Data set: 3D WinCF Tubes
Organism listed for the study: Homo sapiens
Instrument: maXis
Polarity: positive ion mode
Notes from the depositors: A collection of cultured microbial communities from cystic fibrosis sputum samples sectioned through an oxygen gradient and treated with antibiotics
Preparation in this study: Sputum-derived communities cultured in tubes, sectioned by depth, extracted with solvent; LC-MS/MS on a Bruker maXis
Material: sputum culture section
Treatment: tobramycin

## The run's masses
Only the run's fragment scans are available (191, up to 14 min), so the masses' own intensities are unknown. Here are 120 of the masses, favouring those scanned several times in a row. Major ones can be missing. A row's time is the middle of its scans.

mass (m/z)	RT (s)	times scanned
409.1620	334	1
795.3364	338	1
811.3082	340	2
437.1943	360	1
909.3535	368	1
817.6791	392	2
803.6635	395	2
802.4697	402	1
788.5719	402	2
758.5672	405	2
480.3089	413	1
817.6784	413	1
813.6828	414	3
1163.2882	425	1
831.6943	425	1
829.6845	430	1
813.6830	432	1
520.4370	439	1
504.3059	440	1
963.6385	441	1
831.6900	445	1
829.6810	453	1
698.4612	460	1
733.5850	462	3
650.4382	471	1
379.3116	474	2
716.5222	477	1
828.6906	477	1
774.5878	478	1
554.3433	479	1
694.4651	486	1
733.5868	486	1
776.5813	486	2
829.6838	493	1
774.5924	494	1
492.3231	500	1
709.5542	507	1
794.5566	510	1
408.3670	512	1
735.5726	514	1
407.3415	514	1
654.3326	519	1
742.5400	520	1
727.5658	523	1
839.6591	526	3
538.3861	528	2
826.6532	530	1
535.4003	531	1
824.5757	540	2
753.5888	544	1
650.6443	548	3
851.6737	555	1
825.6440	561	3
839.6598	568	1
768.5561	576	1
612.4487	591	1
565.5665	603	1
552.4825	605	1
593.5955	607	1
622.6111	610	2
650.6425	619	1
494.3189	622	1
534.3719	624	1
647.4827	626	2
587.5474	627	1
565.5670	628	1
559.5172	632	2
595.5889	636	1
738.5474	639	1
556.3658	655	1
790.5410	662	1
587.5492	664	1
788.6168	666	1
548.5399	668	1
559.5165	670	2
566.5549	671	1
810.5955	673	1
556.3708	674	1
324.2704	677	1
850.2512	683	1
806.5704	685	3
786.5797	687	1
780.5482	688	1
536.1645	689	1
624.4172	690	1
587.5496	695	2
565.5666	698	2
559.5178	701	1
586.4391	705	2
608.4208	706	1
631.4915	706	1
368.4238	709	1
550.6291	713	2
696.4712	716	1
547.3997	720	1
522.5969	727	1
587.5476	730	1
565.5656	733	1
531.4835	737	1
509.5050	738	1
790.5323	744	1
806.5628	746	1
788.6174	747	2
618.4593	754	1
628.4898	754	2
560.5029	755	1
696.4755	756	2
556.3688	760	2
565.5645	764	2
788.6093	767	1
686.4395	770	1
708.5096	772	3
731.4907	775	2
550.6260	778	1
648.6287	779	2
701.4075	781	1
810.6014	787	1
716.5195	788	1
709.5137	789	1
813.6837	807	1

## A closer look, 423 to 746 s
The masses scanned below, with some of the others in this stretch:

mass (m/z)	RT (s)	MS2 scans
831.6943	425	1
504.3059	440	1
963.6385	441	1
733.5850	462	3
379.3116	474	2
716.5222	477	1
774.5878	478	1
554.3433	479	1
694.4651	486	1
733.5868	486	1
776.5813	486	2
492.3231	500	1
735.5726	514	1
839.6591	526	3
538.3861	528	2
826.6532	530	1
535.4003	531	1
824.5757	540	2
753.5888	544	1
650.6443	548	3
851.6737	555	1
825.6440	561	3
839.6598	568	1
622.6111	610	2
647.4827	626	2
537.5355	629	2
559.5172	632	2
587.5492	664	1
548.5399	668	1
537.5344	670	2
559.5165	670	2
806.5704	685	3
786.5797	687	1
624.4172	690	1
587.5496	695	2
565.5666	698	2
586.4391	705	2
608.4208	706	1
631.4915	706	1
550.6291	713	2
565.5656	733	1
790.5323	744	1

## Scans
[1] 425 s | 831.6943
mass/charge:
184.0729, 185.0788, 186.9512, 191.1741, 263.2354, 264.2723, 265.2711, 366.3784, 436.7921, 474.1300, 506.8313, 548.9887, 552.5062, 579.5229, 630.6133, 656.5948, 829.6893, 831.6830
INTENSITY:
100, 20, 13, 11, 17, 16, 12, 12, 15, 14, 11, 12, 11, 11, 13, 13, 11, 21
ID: Ion formula probably C47H96N2O7P+.
Fragment ions: m/z 191.1741 C9H23N2O2+ | m/z 263.2354 C18H31O+ | m/z 630.6133 C42H80NO2+ | m/z 831.6830 C47H96N2O7P+ precursor

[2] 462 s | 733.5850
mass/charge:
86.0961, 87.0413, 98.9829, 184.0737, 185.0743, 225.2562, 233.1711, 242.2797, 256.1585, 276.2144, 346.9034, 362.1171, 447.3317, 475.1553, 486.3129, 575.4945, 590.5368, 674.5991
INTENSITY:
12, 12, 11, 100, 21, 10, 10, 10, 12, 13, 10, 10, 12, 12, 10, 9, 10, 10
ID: Likely the lipid PC O-32:2 (C40H78NO7P, [M+NH4]+). Estimated probability 0.74.
Fragment ions: m/z 86.0961 C5H12N+ | m/z 98.9829 H4O4P+ | m/z 225.2562 C16H33+ | m/z 276.2144 C14H30NO4+

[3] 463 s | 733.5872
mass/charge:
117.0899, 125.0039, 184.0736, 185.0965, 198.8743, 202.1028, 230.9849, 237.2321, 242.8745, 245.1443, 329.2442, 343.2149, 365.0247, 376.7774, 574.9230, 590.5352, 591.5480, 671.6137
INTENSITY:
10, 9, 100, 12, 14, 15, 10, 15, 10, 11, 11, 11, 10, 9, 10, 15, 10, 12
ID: Tentatively the lipid PC O-32:2 (C40H78NO7P, [M+NH4]+). Estimated probability 0.57.
Fragment ions: m/z 117.0899 C6H13O2+ | m/z 185.0965 C13H13O+ | m/z 237.2321 C15H29N2+

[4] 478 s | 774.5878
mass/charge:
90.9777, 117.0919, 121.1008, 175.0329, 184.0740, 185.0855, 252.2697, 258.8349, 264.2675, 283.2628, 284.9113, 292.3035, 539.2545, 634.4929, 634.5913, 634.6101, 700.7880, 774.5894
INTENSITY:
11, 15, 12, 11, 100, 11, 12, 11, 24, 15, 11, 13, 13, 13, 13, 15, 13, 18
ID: By mass alone: 121.1008 C9H13+, 117.0919 C6H13O2+.

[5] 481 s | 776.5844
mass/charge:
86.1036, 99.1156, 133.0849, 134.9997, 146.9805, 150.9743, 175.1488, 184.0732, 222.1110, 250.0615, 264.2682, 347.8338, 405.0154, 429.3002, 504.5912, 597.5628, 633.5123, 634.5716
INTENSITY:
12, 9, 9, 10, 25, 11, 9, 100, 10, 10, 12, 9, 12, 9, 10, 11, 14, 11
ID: Ion formula probably C42H83NO9P+. A better scan would help confirm this. Estimated probability 0.72.
Fragment ions: m/z 99.1156 C7H15+ | m/z 175.1488 C13H19+ | m/z 222.1110 C12H16NO3+ | m/z 250.0615 C12H13NO3P+ | m/z 264.2682 C18H34N+ | m/z 597.5628 C41H73O2+ | m/z 633.5123 C39H69O6+

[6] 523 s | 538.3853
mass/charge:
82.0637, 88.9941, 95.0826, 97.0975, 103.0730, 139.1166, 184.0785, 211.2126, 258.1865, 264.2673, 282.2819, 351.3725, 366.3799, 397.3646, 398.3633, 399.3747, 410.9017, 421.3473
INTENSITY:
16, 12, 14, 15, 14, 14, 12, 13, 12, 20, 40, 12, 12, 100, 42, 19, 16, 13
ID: Ion formula probably C27H57NO7P+.

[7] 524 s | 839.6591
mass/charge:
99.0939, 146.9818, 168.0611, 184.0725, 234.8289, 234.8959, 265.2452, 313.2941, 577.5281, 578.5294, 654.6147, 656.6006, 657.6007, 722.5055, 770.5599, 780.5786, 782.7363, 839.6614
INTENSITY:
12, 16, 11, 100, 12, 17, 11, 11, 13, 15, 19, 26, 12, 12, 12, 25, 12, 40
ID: Tentatively the lipid PC O-40:5 (C48H88NO7P, [M+NH4]+). A better scan would help confirm this. Estimated probability 0.69.
Fragment ions: m/z 654.6147 C44H80NO2+ (loss of C4H12NO5P) | m/z 839.6614 C48H92N2O7P+ precursor

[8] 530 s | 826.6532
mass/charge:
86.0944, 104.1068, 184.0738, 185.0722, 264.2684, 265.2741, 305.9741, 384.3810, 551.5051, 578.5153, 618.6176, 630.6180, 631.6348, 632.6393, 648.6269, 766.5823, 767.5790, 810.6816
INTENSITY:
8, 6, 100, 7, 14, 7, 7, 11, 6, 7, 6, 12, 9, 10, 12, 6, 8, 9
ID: Ion formula probably C47H90N2O7P+. What was isolated is the M+1 isotope of that ion. Estimated probability 0.59.

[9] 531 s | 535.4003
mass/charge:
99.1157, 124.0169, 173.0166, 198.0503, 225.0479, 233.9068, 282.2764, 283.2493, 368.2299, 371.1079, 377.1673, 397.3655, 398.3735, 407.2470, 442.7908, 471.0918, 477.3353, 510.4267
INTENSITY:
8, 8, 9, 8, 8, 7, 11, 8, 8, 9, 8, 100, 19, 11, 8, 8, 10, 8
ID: By mass alone: 99.1157 C7H15+.

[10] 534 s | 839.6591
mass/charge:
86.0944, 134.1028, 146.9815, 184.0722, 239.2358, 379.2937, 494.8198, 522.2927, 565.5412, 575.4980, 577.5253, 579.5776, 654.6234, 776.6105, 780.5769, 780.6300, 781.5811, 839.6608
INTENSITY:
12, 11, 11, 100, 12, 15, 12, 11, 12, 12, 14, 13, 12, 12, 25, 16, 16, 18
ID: Tentatively the lipid PC O-40:5 (C48H88NO7P, [M+NH4]+). A better scan would help confirm this. Estimated probability 0.61.
Fragment ions: m/z 239.2358 C16H31O+ | m/z 579.5776 C37H75N2O2+ | m/z 780.6300 C46H87NO6P+ (loss of C2H5NO) | m/z 781.5811 C44H82N2O7P+ (loss of C4H10) | m/z 839.6608 C48H92N2O7P+ precursor

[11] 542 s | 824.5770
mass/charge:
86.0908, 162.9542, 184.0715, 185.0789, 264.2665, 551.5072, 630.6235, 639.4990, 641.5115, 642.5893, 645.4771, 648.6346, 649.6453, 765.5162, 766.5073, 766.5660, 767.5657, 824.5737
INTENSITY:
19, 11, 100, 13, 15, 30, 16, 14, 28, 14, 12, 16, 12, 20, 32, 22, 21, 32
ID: Tentatively the lipid PC 38:5;O (C46H82NO9P, [M+H]+). Estimated probability 0.64.
Fragment ions: m/z 185.0789 C9H13O4+ | m/z 264.2665 C18H34N+ | m/z 766.5660 C44H81NO7P+ (loss of C2H2O2) | m/z 824.5737 C46H83NO9P+ precursor

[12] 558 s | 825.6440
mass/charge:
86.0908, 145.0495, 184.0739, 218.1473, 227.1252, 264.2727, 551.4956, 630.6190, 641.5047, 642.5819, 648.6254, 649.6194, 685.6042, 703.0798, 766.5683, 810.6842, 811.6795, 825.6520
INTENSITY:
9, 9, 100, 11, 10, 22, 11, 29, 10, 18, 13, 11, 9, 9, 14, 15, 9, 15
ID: Tentatively the lipid SM 42:4;O3 (C47H89N2O7P, [M+H]+). Estimated probability 0.57.
Fragment ions: m/z 145.0495 C6H9O4+ | m/z 227.1252 C12H19O4+ | m/z 630.6190 C42H80NO2+ (loss of C5H10NO5P) | m/z 642.5819 C42H76NO3+ (loss of C5H14NO4P) | m/z 648.6254 C42H82NO3+ (loss of C5H8NO4P) | m/z 766.5683 C44H81NO7P+ (loss of C3H9N) | m/z 825.6520 C47H90N2O7P+ precursor

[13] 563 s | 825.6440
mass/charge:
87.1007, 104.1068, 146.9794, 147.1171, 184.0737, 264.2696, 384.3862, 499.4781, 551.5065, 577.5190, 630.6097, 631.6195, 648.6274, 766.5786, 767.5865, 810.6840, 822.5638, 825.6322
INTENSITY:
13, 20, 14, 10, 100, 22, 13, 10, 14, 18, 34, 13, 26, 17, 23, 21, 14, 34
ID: Ion formula probably C47H90N2O7P+.
Fragment ions: m/z 104.1068 C5H14NO+ | m/z 147.1171 C11H15+ | m/z 264.2696 C18H34N+ | m/z 499.4781 C30H63N2O3+ | m/z 648.6274 C42H82NO3+ (loss of C5H8NO4P) | m/z 766.5786 C44H81NO7P+ (loss of C3H9N) | m/z 767.5865 C45H84O7P+ (loss of C2H6N2)

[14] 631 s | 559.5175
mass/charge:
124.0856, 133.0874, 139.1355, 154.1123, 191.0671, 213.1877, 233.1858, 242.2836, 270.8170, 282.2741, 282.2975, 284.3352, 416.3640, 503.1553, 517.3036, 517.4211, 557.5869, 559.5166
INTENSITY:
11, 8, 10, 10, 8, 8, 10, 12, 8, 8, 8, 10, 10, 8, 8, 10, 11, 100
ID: Composition C34H68N2NaO2+; not identified further. This ion alone may not settle the call.

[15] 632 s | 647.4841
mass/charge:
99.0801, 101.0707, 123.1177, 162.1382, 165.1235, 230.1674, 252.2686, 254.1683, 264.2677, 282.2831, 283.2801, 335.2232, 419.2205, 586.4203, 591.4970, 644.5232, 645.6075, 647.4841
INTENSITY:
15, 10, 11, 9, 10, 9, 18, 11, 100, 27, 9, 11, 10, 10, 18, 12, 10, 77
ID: By mass alone: 123.1177 C9H15+, 101.0707 C4H9N2O+.

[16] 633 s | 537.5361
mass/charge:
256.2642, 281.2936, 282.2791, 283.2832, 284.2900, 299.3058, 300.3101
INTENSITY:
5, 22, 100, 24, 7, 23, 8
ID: [M+H]+ of C34H68N2O2; a weak lead is N-[2-(hexadecanoylamino)ethyl]hexadecanamide, CCCCCCCCCCCCCCCC(=O)NCCNC(=O)CCCCCCCCCCCCCCC or something close to it. Estimated probability 0.65. Likely class: Fatty Acyls.
Fragment ions: m/z 256.2642 C16H34NO+ | m/z 281.2936 C18H37N2+ | m/z 282.2791 C18H36NO+ | m/z 299.3058 C18H39N2O+

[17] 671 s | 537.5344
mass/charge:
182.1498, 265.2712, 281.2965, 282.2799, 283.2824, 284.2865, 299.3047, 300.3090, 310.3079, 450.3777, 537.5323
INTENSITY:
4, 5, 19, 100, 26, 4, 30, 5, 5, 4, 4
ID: Likely formula C34H68N2O2 ([M+H]+, ion C34H69N2O2+). A better scan would help confirm this. Estimated probability 0.70.
Candidates for C34H68N2O2 [M+H]+, with the chance of each: N-[2-(hexadecanoylamino)ethyl]hexadecanamide, CCCCCCCCCCCCCCCC(=O)NCCNC(=O)CCCCCCCCCCCCCCC, p=0.24 | none of these, p=0.76
Fragment ions: m/z 281.2965 C18H37N2+ | m/z 282.2799 C18H36NO+ | m/z 299.3047 C18H39N2O+ | m/z 310.3079 C20H40NO+ | m/z 537.5323 C34H69N2O2+ precursor

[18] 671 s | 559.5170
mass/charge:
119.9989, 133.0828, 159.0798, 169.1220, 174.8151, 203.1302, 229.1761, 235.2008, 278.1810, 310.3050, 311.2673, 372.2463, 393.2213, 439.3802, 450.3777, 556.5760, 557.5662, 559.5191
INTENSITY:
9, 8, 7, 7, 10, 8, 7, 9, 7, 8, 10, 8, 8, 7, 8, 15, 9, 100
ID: Ion formula probably C34H68N2NaO2+. This ion alone may not settle the call.

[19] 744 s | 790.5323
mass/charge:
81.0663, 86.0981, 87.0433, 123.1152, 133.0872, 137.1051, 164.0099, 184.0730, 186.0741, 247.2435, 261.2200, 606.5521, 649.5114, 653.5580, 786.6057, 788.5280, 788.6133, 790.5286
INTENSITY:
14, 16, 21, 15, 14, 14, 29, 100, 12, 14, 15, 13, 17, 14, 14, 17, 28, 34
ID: Ion formula probably C45H77NO8P+. A better scan would help confirm this. Estimated probability 0.73.
Fragment ions: m/z 87.0433 C4H7O2+ | m/z 123.1152 C9H15+ | m/z 164.0099 C4H7NO4P+ | m/z 186.0741 C8H12NO4+ | m/z 261.2200 C18H29O+ | m/z 790.5286 C45H77NO8P+ precursor

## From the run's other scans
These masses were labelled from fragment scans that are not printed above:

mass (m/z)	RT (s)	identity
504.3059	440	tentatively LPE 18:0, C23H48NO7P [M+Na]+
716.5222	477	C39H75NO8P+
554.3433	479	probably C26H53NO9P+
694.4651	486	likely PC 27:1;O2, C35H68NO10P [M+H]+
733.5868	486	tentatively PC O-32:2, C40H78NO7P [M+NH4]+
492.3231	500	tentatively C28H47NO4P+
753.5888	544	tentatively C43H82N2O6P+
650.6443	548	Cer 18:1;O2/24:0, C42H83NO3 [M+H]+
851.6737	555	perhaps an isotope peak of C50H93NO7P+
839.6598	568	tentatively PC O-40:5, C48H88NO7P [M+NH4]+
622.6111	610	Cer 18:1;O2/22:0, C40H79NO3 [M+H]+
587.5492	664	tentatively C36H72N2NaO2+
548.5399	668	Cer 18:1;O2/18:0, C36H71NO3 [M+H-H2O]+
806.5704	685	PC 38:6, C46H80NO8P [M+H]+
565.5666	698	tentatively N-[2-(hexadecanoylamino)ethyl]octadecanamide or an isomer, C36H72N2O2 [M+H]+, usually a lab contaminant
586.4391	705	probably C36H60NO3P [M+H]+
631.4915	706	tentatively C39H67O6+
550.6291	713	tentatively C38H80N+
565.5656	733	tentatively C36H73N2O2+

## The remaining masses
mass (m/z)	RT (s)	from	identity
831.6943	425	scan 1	tentatively C47H96N2O7P+
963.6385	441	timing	probably [2M+H]+ of the molecule that gives 504.3059 (tentatively LPE 18:0)
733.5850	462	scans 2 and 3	likely PC O-32:2, C40H78NO7P [M+NH4]+
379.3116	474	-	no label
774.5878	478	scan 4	no label
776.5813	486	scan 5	tentatively C42H83NO9P+
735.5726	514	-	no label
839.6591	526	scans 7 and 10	tentatively PC O-40:5, C48H88NO7P [M+NH4]+
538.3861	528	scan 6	tentatively C27H57NO7P+
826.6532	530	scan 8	perhaps an isotope peak of C47H90N2O7P+
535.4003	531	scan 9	no label
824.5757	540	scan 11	tentatively PC 38:5;O, C46H82NO9P [M+H]+
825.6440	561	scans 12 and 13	tentatively SM 42:4;O3, C47H89N2O7P [M+H]+
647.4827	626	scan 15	no label
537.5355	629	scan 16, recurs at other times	tentatively N-[2-(hexadecanoylamino)ethyl]hexadecanamide or an isomer, C34H68N2O2 [M+H]+, usually a lab contaminant (perhaps background, or a peak's tail)
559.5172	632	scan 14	probably C34H68N2NaO2+
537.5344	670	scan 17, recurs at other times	probably C34H68N2O2 [M+H]+ (perhaps background, or a peak's tail)
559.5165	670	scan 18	tentatively C34H68N2NaO2+
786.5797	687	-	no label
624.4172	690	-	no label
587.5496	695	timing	probably [M+Na]+ of the molecule that gives 565.5666 (tentatively N-[2-(hexadecanoylamino)ethyl]octadecanamide or an isomer), usually a lab contaminant
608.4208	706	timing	probably [M+Na]+ of the molecule that gives 586.4391 (C36H60NO3P)
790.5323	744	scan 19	tentatively C45H77NO8P+

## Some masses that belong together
- At 440 s, 2 masses probably come from one molecule, tentatively LPE 18:0 (C23H48NO7P): 504.3059 [M+Na]+ and 963.6385 [2M+H]+.
- At 698 s, 2 masses probably come from one molecule, tentatively N-[2-(hexadecanoylamino)ethyl]octadecanamide or an isomer (C36H72N2O2), usually a lab contaminant: 565.5666 [M+H]+ and 587.5496 [M+Na]+.
- At 705 s, 2 masses probably come from one molecule, C36H60NO3P: 586.4391 [M+H]+ and 608.4208 [M+Na]+.